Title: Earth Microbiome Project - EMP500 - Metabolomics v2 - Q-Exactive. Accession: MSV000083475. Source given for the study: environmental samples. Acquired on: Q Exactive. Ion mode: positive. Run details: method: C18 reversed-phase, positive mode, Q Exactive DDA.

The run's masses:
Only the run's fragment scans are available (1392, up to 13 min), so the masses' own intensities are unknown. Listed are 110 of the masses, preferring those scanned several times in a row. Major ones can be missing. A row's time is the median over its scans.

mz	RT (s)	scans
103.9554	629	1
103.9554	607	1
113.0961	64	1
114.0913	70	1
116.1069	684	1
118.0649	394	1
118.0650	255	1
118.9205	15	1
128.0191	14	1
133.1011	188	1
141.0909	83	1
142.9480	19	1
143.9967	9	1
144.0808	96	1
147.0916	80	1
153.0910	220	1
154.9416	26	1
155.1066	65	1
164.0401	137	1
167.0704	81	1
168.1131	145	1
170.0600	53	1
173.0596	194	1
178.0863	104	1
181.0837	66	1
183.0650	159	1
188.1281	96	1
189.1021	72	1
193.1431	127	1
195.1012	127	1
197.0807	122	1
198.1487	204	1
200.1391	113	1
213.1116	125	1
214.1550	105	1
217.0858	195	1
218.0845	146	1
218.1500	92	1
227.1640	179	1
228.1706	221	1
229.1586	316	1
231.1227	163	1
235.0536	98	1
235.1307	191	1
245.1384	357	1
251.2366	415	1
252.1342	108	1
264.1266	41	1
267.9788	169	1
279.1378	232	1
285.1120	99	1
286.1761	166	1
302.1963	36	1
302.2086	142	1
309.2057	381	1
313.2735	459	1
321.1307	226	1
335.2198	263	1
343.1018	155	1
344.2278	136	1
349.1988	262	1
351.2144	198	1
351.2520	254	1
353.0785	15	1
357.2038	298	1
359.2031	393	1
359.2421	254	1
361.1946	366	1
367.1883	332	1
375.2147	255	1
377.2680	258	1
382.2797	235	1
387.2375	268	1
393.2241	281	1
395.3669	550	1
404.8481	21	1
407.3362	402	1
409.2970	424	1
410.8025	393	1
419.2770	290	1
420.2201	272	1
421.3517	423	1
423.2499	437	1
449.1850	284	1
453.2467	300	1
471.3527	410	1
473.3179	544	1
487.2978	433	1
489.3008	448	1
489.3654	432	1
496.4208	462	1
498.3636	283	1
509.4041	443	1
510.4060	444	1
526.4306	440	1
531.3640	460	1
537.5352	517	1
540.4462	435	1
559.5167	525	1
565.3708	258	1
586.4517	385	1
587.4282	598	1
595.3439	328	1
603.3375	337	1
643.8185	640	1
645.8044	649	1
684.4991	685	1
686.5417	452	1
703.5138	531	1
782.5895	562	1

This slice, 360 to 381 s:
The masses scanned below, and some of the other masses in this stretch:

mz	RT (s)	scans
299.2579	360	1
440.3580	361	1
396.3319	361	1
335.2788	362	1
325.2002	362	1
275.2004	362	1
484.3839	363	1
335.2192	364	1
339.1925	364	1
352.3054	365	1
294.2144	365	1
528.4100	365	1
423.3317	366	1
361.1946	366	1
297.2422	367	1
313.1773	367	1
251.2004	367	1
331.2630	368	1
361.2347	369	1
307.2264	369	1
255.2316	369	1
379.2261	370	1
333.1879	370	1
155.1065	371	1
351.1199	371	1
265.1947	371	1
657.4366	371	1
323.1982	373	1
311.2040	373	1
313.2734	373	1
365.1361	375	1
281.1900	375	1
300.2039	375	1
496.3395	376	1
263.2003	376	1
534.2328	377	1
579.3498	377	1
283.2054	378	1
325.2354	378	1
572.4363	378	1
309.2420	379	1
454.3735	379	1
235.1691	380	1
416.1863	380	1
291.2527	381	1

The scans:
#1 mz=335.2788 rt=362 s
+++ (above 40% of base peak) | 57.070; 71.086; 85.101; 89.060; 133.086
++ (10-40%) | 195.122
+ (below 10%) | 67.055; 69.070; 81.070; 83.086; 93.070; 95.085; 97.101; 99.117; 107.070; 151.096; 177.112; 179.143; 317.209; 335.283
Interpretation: [M+H]+ of C18H38O5; a weak lead is 2-[2-[2-(2-decoxyethoxy)ethoxy]ethoxy]ethanol, CCCCCCCCCCOCCOCCOCCOCCO or something close to it.
Peak assignments:
335.283: C18H39O5+ (precursor)
195.122: C8H19O5+ (C10H20 lost)
151.096: C6H15O4+ (C12H24O lost)
107.070: C4H11O3+
85.101: C6H13+
83.086: C6H11+
71.086: C5H11+
69.070: C5H9+
57.070: C4H9+

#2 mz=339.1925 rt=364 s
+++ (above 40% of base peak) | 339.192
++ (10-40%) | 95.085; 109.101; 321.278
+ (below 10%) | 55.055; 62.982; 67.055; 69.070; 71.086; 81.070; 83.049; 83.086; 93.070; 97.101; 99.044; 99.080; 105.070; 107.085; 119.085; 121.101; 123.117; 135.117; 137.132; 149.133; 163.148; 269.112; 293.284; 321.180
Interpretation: Ion C20H28NaO3+, likely [M+Na]+ of C20H28O3; structure open.
Peak assignments:
339.192: C20H28NaO3+ (precursor)
163.148: C12H19+ (C8H9NaO3 lost)
149.133: C11H17+ (C9H11NaO3 lost)
137.132: C10H17+
135.117: C10H15+
123.117: C9H15+
121.101: C9H13+
119.085: C9H11+
109.101: C8H13+
107.085: C8H11+
105.070: C8H9+
99.080: C6H11O+
99.044: C5H7O2+
97.101: C7H13+
95.085: C7H11+
93.070: C7H9+
83.086: C6H11+
83.049: C5H7O+
81.070: C6H9+
71.086: C5H11+
69.070: C5H9+
67.055: C5H7+
55.055: C4H7+

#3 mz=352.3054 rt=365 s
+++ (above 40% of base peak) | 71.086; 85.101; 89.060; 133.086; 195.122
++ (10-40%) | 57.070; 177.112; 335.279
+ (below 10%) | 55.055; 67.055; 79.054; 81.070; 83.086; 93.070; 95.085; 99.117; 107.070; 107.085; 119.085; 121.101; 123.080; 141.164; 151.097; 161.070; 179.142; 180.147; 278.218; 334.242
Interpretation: Appears at about the same time as scan 1, and together they fit one molecule, C18H38O5, as [M+H]+ there and [M+NH4]+ here. [M+NH4]+ of C18H38O5; a weak lead is 2-[2-[2-(2-decoxyethoxy)ethoxy]ethoxy]ethanol, CCCCCCCCCCOCCOCCOCCOCCO or something close to it.
Peak assignments:
335.279: C18H39O5+ (NH3 lost)
195.122: C8H19O5+ (C10H23N lost)
179.142: C12H19O+
151.097: C6H15O4+
141.164: C10H21+
123.080: C8H11O+
121.101: C9H13+
119.085: C9H11+
107.085: C8H11+
107.070: C4H11O3+
99.117: C7H15+
95.085: C7H11+
93.070: C7H9+
85.101: C6H13+
83.086: C6H11+
81.070: C6H9+
79.054: C6H7+
71.086: C5H11+
67.055: C5H7+
57.070: C4H9+
55.055: C4H7+

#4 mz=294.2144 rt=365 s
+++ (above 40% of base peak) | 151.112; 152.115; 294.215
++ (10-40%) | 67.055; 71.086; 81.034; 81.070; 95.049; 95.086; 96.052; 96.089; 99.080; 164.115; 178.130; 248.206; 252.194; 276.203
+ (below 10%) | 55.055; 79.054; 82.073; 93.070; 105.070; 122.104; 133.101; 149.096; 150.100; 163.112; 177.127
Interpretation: Ion formula C18H29O3+; adduct and structure open. What was isolated is the M+1 isotope of that ion.

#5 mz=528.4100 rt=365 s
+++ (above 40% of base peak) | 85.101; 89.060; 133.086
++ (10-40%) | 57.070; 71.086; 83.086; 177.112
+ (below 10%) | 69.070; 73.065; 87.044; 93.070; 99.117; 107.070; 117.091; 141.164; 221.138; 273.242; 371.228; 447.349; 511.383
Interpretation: [M+NH4]+ of C26H54O9; probably CCCCCCCCCCOCCOCCOCCOCCOCCOCCOCCOCCO or a near isomer. Class: Organooxygen compounds.
Peak assignments:
511.383: C26H55O9+ (NH3 lost)
177.112: C8H17O4+
141.164: C10H21+
133.086: C6H13O3+
117.091: C6H13O2+
99.117: C7H15+
89.060: C4H9O2+
87.044: C4H7O2+
85.101: C6H13+
83.086: C6H11+
73.065: C4H9O+
71.086: C5H11+
57.070: C4H9+

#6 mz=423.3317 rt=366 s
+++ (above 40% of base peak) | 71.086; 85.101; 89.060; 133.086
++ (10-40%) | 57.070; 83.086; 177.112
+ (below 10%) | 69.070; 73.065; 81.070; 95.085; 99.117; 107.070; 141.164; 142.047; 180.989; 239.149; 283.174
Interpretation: [M+H]+ of C22H46O7; a weak lead is CCCCCCCCCCOCCOCCOCCOCCOCCOCCO or something close to it.
Peak assignments:
283.174: C12H27O7+ (C10H20 lost)
177.112: C8H17O4+
133.086: C6H13O3+
99.117: C7H15+
89.060: C4H9O2+
85.101: C6H13+
83.086: C6H11+
73.065: C4H9O+
71.086: C5H11+
57.070: C4H9+

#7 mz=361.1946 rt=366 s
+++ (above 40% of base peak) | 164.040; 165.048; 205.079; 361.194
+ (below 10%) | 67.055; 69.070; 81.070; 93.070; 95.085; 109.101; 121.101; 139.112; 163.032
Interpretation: By mass alone: 69.070 C5H9+. Formula candidates: C20H29N2O2S+ 0.38.

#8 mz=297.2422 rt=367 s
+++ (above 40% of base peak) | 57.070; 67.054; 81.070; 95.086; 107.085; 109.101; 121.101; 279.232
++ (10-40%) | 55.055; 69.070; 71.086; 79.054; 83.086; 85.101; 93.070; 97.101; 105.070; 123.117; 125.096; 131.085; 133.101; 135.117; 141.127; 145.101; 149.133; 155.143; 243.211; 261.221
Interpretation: Tentatively the lipid FA 18:1;O2 (C18H34O4, [M+H-H2O]+).
Peak assignments:
279.232: C18H31O2+ (H2O lost)
261.221: C18H29O+ (2 H2O lost)
243.211: C18H27+ (3 H2O lost)
155.143: C10H19O+ (C8H14O2 lost)
149.133: C11H17+ (C7H16O3 lost)
145.101: C11H13+
141.127: C9H17O+ (C9H16O2 lost)
135.117: C10H15+ (C8H18O3 lost)
133.101: C10H13+
131.085: C10H11+
125.096: C8H13O+ (C10H20O2 lost)
123.117: C9H15+ (C9H18O3 lost)
121.101: C9H13+ (C9H20O3 lost)
109.101: C8H13+ (C10H20O3 lost)
107.085: C8H11+ (C10H22O3 lost)
105.070: C8H9+
97.101: C7H13+
95.086: C7H11+
93.070: C7H9+
85.101: C6H13+
83.086: C6H11+
81.070: C6H9+
79.054: C6H7+
71.086: C5H11+
69.070: C5H9+
67.054: C5H7+
57.070: C4H9+
55.055: C4H7+

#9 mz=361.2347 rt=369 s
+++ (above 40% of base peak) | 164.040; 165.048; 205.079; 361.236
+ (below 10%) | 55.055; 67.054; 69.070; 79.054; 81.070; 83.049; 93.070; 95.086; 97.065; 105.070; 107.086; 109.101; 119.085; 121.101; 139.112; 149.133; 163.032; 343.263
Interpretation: Ion formula C20H34NaO4+; adduct and structure open. Another ion of the same compound would help confirm this. Some main peaks are unassigned, so the spectrum may be mixed.

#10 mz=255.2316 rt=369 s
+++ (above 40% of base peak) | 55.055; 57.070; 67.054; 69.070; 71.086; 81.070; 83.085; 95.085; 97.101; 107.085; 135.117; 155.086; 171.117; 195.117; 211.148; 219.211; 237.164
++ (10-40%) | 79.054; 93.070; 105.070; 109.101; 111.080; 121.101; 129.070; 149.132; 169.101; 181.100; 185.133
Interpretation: Ion formula C16H31O2+; adduct and structure open.
Peak assignments:
219.211: C16H27+ (2 H2O lost)
135.117: C10H15+
121.101: C9H13+
111.080: C7H11O+ (C9H20O lost)
109.101: C8H13+ (C8H18O2 lost)
107.085: C8H11+
105.070: C8H9+
97.101: C7H13+ (C9H18O2 lost)
95.085: C7H11+ (C9H20O2 lost)
93.070: C7H9+
83.085: C6H11+ (C10H20O2 lost)
81.070: C6H9+ (C10H22O2 lost)
79.054: C6H7+
71.086: C5H11+ (C11H20O2 lost)
69.070: C5H9+ (C11H22O2 lost)
67.054: C5H7+ (C11H24O2 lost)
57.070: C4H9+ (C12H22O2 lost)
55.055: C4H7+

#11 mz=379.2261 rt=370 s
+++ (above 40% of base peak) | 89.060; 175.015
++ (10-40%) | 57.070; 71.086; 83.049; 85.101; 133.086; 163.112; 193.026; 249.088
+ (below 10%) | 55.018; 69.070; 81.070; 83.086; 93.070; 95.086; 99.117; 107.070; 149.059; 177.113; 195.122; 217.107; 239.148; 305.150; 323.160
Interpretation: Best ion formula, uncertain: C25H31O3+. Another ion of the same compound would help confirm this.
Peak assignments:
163.112: C11H15O+
149.059: C9H9O2+
85.101: C6H13+
83.086: C6H11+
83.049: C5H7O+
71.086: C5H11+
57.070: C4H9+

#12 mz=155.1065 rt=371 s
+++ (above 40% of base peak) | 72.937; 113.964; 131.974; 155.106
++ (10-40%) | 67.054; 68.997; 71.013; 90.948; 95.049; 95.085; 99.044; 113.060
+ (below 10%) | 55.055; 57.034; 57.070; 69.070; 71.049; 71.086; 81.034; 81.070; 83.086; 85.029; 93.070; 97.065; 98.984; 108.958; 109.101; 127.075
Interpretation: Ion C9H15O2+, likely [M+H]+ of C9H14O2; structure open. Some main peaks are unassigned, so the spectrum may be mixed.

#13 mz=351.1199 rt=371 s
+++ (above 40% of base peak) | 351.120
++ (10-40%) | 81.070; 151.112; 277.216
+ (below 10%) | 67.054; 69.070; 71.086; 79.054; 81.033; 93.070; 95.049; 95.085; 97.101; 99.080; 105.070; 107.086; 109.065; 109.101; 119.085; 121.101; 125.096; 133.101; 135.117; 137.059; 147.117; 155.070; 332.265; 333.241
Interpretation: Ion C19H20NaO5+, likely [M+Na]+ of C19H20O5; structure open. Another ion of the same compound would help confirm this.
Peak assignments:
351.120: C19H20NaO5+ (precursor)
155.070: C8H11O3+ (C11H9NaO2 lost)
151.112: C10H15O+
147.117: C11H15+
137.059: C8H9O2+
135.117: C10H15+
133.101: C10H13+
125.096: C8H13O+
121.101: C9H13+
119.085: C9H11+
109.101: C8H13+
109.065: C7H9O+
107.086: C8H11+
105.070: C8H9+
99.080: C6H11O+
97.101: C7H13+
95.085: C7H11+
95.049: C6H7O+
93.070: C7H9+
81.070: C6H9+
81.033: C5H5O+
79.054: C6H7+
71.086: C5H11+
69.070: C5H9+
67.054: C5H7+

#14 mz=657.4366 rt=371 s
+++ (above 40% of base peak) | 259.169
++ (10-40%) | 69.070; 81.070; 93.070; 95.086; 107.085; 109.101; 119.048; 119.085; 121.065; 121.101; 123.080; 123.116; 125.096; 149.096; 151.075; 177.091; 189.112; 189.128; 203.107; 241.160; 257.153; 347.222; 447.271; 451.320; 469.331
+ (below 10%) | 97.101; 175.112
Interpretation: Formula candidates: C31H67N2O8P2+ 0.53; C39H61O8+ 0.47. If right, neutral C31H66N2O8P2, [M+H]+. Assuming C31H67N2O8P2+: fragment formulas: 469.331 C22H51N2O4P2+, 451.320 C22H49N2O3P2+, 189.128 C13H17O+, 189.112 C9H17O4+, 177.091 C11H13O2+, 175.112 C12H15O+, 151.075 C9H11O2+, 149.096 C10H13O+, 125.096 C8H13O+, 123.116 C9H15+, 123.080 C8H11O+, 121.101 C9H13+, 121.065 C8H9O+, 119.085 C9H11+, 119.048 C8H7O+, 109.101 C8H13+, 107.085 C8H11+, 97.101 C7H13+, 95.086 C7H11+, 93.070 C7H9+, 81.070 C6H9+, 69.070 C5H9+.

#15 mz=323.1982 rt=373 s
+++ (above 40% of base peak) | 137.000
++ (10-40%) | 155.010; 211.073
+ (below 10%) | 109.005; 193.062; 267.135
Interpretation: [M+H]+ of C15H31O5P, probably butyl 3-dibutoxyphosphorylpropanoate, CCCCOC(=O)CCP(=O)(OCCCC)OCCCC.
Chance of each structure for C15H31O5P [M+H]+:
73% butyl 3-dibutoxyphosphorylpropanoate, CCCCOC(=O)CCP(=O)(OCCCC)OCCCC
27% something else
Peak assignments:
267.135: C11H24O5P+ (C4H8 lost)
211.073: C7H16O5P+ (C8H16 lost)
155.010: C3H8O5P+ (C12H24 lost)
137.000: C3H6O4P+ (C12H26O lost)

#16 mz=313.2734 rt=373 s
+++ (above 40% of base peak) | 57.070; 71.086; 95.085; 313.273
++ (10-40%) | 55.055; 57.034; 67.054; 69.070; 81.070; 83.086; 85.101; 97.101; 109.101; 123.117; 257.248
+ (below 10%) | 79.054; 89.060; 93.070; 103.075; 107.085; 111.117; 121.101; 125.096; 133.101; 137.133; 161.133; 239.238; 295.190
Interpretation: Likely the lipid MG 16:0 (C19H38O4, [M+H-H2O]+).
Peak assignments:
313.273: C19H37O3+ (precursor)
257.248: C16H33O2+ (C3H4O lost)
239.238: C16H31O+ (C3H6O2 lost)
161.133: C12H17+
137.133: C10H17+ (C9H20O3 lost)
133.101: C10H13+
125.096: C8H13O+ (C11H24O2 lost)
123.117: C9H15+ (C10H22O3 lost)
121.101: C9H13+
111.117: C8H15+
109.101: C8H13+
107.085: C8H11+
103.075: C5H11O2+
97.101: C7H13+
95.085: C7H11+
93.070: C7H9+
85.101: C6H13+
83.086: C6H11+
81.070: C6H9+
79.054: C6H7+
71.086: C5H11+
69.070: C5H9+
67.054: C5H7+
57.070: C4H9+
57.034: C3H5O+
55.055: C4H7+

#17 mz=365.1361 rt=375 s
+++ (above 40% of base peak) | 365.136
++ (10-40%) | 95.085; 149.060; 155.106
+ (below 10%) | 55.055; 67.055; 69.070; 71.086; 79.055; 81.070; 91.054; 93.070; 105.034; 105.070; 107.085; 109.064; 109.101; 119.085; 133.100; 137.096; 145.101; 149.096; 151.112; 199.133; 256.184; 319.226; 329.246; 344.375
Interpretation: Ion C20H22NaO5+, likely [M+Na]+ of C20H22O5; structure open. This scan alone may not settle the call.
Peak assignments:
365.136: C20H22NaO5+ (precursor)
155.106: C9H15O2+
151.112: C10H15O+
149.096: C10H13O+
149.060: C9H9O2+
145.101: C11H13+
137.096: C9H13O+
133.100: C10H13+
119.085: C9H11+
109.101: C8H13+
109.064: C7H9O+
107.085: C8H11+
105.070: C8H9+
105.034: C7H5O+
95.085: C7H11+
93.070: C7H9+
91.054: C7H7+
81.070: C6H9+
79.055: C6H7+
71.086: C5H11+
69.070: C5H9+
67.055: C5H7+
55.055: C4H7+

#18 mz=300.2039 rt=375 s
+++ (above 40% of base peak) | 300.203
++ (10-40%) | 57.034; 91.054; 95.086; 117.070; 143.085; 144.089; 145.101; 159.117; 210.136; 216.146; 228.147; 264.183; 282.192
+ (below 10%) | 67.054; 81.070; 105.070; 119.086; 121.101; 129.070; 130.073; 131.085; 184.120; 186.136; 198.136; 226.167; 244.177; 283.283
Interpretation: Ion formula C20H27O2+; adduct and structure open. What was isolated is the M+1 isotope of that ion.

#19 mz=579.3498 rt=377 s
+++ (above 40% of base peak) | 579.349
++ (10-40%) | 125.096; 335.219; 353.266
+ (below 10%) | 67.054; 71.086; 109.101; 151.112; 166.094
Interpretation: Best ion formula, uncertain: C30H52NaO9+. Another ion of the same compound would help confirm this.
Peak assignments:
579.349: C30H52NaO9+ (precursor)
353.266: C19H38NaO4+
335.219: C18H32NaO4+
151.112: C10H15O+
125.096: C8H13O+
109.101: C8H13+
71.086: C5H11+
67.054: C5H7+

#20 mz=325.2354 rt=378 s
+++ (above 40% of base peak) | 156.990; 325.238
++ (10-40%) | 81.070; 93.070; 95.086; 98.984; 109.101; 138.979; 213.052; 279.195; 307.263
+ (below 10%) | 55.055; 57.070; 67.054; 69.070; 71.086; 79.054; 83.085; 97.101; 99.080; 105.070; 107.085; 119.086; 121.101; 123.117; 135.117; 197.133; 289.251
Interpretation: Losses from the precursor: C2H6O to 279.195. By mass alone: 123.117 C9H15+, 121.101 C9H13+, 119.086 C9H11+, 109.101 C8H13+, 107.085 C8H11+, 105.070 C8H9+, 99.080 C6H11O+, 97.101 C7H13+, 95.086 C7H11+, 93.070 C7H9+, 83.085 C6H11+, 81.070 C6H9+, 79.054 C6H7+, 71.086 C5H11+, 69.070 C5H9+, 67.054 C5H7+, 57.070 C4H9+.

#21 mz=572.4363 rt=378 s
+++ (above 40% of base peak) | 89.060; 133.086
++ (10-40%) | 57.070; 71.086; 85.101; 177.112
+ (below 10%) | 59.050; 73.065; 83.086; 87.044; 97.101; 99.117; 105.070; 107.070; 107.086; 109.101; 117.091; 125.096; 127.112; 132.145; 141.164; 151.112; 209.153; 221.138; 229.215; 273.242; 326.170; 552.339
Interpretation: [M+NH4]+ of C28H58O10; a weak lead is CCCCCCCCCCOCCOCCOCCOCCOCCOCCOCCOCCOCCO or something close to it.
Peak assignments:
229.215: C14H29O2+
177.112: C8H17O4+
141.164: C10H21+
133.086: C6H13O3+
117.091: C6H13O2+
109.101: C8H13+
89.060: C4H9O2+
87.044: C4H7O2+
85.101: C6H13+
73.065: C4H9O+
71.086: C5H11+
59.050: C3H7O+
57.070: C4H9+

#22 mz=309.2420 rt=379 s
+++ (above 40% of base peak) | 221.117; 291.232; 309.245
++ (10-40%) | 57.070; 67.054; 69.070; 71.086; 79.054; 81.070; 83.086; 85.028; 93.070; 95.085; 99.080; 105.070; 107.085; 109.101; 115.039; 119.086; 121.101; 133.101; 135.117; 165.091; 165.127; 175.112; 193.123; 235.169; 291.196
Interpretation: Losses from the precursor: H2O to 291.232. By mass alone: 165.127 C11H17O+, 165.091 C10H13O2+, 135.117 C10H15+, 133.101 C10H13+, 121.101 C9H13+, 119.086 C9H11+, 115.039 C5H7O3+, 109.101 C8H13+, 107.085 C8H11+, 105.070 C8H9+, 99.080 C6H11O+, 95.085 C7H11+, 93.070 C7H9+, 85.028 C4H5O2+, 83.086 C6H11+, 81.070 C6H9+, 79.054 C6H7+, 71.086 C5H11+, 69.070 C5H9+, 67.054 C5H7+, 57.070 C4H9+.

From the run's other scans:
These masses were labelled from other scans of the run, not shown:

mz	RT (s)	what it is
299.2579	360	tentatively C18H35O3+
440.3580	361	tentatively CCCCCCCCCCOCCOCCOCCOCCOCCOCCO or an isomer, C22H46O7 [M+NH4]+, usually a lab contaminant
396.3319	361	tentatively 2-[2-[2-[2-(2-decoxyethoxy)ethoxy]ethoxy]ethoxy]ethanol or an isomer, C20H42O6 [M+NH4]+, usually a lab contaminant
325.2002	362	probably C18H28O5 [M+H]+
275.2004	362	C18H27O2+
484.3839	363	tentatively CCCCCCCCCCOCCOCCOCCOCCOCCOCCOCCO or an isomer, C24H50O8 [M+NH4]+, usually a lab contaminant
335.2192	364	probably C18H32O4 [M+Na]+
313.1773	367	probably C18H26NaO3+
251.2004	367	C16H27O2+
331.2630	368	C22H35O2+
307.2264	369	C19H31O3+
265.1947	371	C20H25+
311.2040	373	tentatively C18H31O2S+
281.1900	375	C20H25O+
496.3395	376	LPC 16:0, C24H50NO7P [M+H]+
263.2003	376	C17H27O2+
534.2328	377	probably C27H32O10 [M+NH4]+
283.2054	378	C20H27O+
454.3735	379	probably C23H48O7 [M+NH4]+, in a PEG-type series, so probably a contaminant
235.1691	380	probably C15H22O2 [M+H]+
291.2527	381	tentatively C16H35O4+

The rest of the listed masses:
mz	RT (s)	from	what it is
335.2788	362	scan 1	tentatively 2-[2-[2-(2-decoxyethoxy)ethoxy]ethoxy]ethanol or an isomer, C18H38O5 [M+H]+, usually a lab contaminant
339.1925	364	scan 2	probably C20H28O3 [M+Na]+
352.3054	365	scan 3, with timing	probably [M+NH4]+ of the molecule that gives 335.2788 (C18H38O5), usually a lab contaminant
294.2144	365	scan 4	perhaps an isotope peak of C18H29O3+
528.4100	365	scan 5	likely CCCCCCCCCCOCCOCCOCCOCCOCCOCCOCCOCCO or an isomer, C26H54O9 [M+NH4]+, usually a lab contaminant
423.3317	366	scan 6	tentatively CCCCCCCCCCOCCOCCOCCOCCOCCOCCO or an isomer, C22H46O7 [M+H]+, usually a lab contaminant
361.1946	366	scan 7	not assigned
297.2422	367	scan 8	tentatively FA 18:1;O2, C18H34O4 [M+H-H2O]+
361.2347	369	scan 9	probably C20H34NaO4+ (the spectrum may be mixed)
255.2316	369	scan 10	C16H31O2+
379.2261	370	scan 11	tentatively C25H31O3+
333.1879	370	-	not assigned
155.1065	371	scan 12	probably C9H14O2 [M+H]+ (the spectrum may be mixed)
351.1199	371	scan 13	probably C19H20O5 [M+Na]+
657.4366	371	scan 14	not assigned
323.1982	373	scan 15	likely butyl 3-dibutoxyphosphorylpropanoate, C15H31O5P [M+H]+, usually a lab contaminant
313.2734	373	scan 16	likely MG 16:0, C19H38O4 [M+H-H2O]+
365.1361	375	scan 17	probably C20H22O5 [M+Na]+
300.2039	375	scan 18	perhaps an isotope peak of C20H27O2+
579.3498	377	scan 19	tentatively C30H52NaO9+
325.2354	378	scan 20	not assigned
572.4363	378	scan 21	tentatively CCCCCCCCCCOCCOCCOCCOCCOCCOCCOCCOCCOCCO or an isomer, C28H58O10 [M+NH4]+, usually a lab contaminant
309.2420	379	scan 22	not assigned
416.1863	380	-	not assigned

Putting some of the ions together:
- At 362 s, 2 masses probably come from one molecule, tentatively 2-[2-[2-(2-decoxyethoxy)ethoxy]ethoxy]ethanol or an isomer (C18H38O5), usually a lab contaminant: 335.2788 [M+H]+ and 352.3054 [M+NH4]+.